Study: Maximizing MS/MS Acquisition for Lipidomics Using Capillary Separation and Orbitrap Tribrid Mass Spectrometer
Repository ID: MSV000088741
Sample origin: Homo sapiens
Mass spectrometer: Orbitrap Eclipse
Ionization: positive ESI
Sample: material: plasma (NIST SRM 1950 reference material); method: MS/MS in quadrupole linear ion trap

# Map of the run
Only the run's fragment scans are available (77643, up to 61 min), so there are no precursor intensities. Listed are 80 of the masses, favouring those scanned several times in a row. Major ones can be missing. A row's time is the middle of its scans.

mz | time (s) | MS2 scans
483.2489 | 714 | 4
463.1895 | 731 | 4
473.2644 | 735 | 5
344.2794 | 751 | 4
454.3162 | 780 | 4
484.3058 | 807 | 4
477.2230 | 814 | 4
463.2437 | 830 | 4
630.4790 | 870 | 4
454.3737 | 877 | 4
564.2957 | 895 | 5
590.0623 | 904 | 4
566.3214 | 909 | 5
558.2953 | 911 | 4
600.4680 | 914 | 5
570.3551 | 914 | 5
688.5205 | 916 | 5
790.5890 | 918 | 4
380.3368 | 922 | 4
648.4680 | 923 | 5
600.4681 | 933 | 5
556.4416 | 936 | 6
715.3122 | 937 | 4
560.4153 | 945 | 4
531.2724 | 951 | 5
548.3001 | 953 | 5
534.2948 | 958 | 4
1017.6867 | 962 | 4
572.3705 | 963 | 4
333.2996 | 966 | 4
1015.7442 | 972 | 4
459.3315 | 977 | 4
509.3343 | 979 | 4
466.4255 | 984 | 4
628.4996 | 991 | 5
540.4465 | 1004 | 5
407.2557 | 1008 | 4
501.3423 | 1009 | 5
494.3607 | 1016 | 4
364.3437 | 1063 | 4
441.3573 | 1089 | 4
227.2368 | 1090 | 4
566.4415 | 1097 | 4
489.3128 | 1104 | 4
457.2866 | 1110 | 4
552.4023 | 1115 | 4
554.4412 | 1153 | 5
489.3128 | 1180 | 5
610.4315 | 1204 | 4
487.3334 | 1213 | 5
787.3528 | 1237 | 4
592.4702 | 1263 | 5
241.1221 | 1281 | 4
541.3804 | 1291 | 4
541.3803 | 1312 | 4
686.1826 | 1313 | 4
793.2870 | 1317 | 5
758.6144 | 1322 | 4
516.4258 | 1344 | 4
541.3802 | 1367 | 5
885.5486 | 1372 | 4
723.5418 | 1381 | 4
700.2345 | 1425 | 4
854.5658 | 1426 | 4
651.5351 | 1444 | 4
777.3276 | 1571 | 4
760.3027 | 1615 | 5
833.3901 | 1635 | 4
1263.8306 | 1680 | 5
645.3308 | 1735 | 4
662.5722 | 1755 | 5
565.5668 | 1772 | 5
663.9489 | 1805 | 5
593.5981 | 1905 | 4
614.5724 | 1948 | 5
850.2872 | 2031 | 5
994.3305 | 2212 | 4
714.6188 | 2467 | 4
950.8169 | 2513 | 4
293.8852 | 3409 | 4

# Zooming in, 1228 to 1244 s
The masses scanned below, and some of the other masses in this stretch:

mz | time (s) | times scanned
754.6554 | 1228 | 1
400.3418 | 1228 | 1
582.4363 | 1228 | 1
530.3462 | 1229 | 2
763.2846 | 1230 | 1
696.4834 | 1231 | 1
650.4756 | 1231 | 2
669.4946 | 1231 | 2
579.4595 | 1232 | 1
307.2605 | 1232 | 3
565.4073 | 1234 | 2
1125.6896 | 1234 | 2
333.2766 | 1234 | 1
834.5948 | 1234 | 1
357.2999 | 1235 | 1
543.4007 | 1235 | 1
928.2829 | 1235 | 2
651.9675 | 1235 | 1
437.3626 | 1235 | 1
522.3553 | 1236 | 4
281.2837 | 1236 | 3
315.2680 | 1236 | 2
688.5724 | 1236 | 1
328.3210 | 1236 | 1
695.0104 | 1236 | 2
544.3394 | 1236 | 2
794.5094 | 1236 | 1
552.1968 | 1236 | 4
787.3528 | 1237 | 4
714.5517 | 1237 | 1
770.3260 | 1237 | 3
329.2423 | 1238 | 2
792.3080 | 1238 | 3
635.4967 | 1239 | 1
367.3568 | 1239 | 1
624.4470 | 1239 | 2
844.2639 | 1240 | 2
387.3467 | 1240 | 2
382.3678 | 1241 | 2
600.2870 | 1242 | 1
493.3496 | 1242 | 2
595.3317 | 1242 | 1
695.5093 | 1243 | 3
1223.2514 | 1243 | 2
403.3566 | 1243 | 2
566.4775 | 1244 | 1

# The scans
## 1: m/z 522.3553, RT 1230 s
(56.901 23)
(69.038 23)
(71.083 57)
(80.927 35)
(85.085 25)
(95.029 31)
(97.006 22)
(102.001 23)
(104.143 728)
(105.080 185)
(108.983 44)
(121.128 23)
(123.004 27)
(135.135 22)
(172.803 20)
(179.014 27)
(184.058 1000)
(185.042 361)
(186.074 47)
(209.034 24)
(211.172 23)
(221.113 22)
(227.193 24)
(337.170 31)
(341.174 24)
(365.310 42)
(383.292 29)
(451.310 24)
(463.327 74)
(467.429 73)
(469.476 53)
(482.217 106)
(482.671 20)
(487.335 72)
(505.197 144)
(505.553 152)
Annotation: Ion formula C26H53NO7P+; adduct and structure open. A better scan would help confirm this. Some main peaks are unassigned, so the spectrum may be mixed.

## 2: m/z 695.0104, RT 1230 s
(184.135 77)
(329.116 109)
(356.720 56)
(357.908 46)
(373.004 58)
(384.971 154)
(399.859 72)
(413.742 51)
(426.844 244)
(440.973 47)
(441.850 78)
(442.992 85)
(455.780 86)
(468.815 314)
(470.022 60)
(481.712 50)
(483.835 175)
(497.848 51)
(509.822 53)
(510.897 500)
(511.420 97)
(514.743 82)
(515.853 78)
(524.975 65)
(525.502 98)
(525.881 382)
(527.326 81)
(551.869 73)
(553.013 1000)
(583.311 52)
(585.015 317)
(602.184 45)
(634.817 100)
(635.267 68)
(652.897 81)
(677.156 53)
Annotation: Likely inorganic or metal-containing ion.

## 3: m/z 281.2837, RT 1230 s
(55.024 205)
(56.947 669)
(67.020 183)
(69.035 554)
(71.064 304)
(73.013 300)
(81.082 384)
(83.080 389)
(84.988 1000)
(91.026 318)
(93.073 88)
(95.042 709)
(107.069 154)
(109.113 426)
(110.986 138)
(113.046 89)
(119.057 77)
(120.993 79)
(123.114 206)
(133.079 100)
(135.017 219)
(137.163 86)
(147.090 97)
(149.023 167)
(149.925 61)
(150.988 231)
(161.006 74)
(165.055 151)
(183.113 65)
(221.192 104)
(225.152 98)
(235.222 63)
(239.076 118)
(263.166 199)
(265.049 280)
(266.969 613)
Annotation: Ion formula C19H37O+; adduct and structure open. A better scan would help confirm this. Some main peaks are unassigned, so the spectrum may be mixed.

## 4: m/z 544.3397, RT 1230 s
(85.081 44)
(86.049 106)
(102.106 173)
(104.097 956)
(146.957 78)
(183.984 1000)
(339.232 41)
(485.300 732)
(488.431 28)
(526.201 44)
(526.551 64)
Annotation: Tentative composition C26H52NNaO7P+. This ion alone may not settle the call.

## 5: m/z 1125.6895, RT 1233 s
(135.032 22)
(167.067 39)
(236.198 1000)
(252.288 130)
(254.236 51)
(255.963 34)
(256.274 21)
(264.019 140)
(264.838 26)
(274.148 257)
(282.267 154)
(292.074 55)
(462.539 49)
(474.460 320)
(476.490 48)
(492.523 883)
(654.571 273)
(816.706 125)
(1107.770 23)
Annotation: Ion formula C55H101N2O21+; adduct and structure open. A better scan would help confirm this.

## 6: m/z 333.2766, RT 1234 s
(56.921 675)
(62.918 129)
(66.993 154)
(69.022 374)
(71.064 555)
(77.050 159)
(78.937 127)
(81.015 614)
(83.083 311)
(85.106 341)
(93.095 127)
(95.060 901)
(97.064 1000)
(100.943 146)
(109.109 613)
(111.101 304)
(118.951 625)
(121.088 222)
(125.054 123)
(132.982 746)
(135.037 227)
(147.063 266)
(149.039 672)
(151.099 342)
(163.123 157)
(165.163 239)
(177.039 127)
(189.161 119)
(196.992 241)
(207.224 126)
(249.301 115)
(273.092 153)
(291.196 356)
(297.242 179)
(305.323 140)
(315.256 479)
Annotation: Tentative composition C20H38NaO2+. This ion alone may not settle the call. Some main peaks are unassigned, so the spectrum may be mixed.

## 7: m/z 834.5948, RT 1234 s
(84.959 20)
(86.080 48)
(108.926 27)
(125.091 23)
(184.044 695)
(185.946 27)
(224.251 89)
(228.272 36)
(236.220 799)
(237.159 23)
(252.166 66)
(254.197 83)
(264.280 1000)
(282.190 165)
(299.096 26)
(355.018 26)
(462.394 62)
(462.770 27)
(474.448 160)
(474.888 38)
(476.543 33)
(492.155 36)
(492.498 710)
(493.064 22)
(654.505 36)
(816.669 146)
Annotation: Likely the lipid Hex2Cer 32:1;O2 (C44H83NO13, [M+H]+). A better scan would help confirm this.
Peak formulas, by exact mass:
- m/z 462.394 C29H52NO3+
- m/z 282.190 C12H28NO6+
- m/z 184.044 C4H10NO7+

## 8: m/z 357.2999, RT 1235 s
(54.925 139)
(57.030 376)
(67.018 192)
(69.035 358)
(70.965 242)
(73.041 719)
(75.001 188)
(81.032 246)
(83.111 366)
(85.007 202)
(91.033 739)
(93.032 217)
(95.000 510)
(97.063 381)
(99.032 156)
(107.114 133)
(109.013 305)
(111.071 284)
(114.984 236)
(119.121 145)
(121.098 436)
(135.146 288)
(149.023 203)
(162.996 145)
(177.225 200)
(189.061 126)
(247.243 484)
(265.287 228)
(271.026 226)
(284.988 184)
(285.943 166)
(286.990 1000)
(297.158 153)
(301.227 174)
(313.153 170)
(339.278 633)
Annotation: Tentative composition C21H41O4+. Some main peaks are unassigned, so the spectrum may be mixed.

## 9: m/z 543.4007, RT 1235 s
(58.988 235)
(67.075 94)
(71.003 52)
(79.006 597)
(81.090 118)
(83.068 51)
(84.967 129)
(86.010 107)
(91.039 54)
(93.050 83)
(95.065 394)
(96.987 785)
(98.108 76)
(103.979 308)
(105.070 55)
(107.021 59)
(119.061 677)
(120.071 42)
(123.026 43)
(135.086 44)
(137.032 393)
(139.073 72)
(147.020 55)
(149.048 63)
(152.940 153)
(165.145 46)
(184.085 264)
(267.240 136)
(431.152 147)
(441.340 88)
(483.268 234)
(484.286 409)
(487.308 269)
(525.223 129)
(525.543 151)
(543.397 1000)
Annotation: No confident match or formula.

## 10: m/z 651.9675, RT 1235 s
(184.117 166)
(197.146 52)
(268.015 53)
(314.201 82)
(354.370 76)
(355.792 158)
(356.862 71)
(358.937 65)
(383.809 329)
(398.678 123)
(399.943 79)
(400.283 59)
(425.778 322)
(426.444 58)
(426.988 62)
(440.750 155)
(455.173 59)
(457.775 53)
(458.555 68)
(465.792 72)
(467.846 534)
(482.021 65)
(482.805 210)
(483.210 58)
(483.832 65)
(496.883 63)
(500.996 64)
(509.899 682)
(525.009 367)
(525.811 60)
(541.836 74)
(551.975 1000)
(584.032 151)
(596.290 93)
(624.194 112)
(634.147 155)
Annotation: Likely inorganic or metal-containing ion.

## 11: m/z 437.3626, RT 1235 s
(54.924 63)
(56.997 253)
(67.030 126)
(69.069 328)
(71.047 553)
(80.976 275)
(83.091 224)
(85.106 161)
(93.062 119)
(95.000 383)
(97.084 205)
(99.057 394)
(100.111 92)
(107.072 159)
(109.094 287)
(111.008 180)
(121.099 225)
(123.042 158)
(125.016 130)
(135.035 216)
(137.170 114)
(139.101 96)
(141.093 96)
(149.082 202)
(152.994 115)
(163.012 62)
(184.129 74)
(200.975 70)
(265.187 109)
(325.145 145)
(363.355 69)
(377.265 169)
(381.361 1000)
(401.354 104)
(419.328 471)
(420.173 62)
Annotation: No confident match or formula.

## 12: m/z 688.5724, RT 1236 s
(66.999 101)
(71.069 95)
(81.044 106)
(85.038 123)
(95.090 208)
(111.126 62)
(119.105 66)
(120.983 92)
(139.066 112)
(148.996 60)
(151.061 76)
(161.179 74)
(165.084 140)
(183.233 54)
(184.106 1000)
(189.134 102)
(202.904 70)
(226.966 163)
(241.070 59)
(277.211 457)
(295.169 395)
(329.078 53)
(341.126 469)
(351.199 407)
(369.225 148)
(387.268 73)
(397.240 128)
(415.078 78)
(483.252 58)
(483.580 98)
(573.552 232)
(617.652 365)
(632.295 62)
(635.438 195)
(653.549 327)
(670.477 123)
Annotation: Unassigned.

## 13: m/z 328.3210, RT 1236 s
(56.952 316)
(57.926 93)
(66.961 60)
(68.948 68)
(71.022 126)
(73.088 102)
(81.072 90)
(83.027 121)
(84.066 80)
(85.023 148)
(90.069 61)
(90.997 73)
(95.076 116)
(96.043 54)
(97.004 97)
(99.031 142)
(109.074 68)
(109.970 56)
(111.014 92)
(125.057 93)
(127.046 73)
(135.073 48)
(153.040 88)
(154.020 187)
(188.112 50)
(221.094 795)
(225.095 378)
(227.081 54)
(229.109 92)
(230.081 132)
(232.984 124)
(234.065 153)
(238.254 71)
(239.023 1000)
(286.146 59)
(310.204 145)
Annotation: Tentative composition C20H42NO2+.

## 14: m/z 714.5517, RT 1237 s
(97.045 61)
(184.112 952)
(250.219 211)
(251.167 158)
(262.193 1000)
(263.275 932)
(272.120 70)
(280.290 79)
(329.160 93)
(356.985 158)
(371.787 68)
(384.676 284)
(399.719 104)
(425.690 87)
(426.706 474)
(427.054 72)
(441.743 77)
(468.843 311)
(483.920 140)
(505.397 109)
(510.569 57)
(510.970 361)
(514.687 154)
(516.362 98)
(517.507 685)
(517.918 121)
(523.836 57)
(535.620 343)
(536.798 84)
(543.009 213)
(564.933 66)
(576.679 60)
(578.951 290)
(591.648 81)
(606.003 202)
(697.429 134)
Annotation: Tentative composition C40H76NO9+.

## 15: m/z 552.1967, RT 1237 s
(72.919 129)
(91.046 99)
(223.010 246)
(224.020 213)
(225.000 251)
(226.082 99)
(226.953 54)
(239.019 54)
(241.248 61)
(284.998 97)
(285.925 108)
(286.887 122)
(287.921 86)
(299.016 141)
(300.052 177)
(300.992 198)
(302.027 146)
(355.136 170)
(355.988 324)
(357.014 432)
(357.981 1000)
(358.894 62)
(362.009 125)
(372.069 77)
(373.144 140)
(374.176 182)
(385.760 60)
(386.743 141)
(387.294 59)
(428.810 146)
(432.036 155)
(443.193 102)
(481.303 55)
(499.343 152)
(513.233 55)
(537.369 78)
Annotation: Likely siloxane background ion. A better scan would help confirm this.

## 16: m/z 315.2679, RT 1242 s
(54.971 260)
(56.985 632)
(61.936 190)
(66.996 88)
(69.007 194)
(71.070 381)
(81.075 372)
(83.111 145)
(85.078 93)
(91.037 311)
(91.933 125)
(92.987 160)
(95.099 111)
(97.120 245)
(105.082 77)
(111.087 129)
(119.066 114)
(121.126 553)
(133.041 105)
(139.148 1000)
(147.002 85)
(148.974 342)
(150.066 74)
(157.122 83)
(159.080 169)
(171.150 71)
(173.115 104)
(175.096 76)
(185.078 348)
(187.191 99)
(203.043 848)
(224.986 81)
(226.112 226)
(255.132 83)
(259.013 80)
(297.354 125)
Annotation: No annotation.

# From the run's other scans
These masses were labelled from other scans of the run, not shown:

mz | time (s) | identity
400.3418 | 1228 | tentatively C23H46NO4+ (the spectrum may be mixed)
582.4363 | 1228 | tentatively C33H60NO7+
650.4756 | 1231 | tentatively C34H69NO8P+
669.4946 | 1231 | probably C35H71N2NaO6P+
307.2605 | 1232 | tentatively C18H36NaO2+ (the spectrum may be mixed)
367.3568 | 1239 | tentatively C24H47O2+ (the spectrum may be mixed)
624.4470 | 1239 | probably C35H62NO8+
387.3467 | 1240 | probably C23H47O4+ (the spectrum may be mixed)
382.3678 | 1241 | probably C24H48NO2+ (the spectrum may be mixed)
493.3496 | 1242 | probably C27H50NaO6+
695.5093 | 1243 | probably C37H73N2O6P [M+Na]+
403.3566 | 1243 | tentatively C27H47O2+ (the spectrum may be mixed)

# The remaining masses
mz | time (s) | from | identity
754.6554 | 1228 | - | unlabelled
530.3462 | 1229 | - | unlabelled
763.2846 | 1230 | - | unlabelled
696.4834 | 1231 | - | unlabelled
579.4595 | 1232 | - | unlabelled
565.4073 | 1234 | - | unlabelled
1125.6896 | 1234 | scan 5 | probably C55H101N2O21+
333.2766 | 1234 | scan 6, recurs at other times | tentatively C20H38NaO2+ (the spectrum may be mixed) (perhaps background, or a peak's tail)
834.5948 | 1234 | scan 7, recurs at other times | likely Hex2Cer 32:1;O2, C44H83NO13 [M+H]+ (perhaps background, or a peak's tail)
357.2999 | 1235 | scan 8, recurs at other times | tentatively C21H41O4+ (the spectrum may be mixed) (perhaps background, or a peak's tail)
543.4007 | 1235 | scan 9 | unlabelled
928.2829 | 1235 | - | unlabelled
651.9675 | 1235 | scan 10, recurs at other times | probably an inorganic or metal-containing ion (perhaps background, or a peak's tail)
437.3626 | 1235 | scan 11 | unlabelled
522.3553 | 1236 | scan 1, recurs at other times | probably C26H53NO7P+ (the spectrum may be mixed) (perhaps background, or a peak's tail)
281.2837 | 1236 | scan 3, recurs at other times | probably C19H37O+ (the spectrum may be mixed) (perhaps background, or a peak's tail)
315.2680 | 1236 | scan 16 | unlabelled
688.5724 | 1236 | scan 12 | unlabelled
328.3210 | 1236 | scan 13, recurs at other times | tentatively C20H42NO2+ (perhaps background, or a peak's tail)
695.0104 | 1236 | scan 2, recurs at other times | probably an inorganic or metal-containing ion (perhaps background, or a peak's tail)
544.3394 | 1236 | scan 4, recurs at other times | tentatively C26H52NNaO7P+ (perhaps background, or a peak's tail)
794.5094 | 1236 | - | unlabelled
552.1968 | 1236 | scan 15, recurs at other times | probably a siloxane background ion (perhaps background, or a peak's tail)
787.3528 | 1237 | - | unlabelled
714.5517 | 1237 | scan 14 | tentatively C40H76NO9+
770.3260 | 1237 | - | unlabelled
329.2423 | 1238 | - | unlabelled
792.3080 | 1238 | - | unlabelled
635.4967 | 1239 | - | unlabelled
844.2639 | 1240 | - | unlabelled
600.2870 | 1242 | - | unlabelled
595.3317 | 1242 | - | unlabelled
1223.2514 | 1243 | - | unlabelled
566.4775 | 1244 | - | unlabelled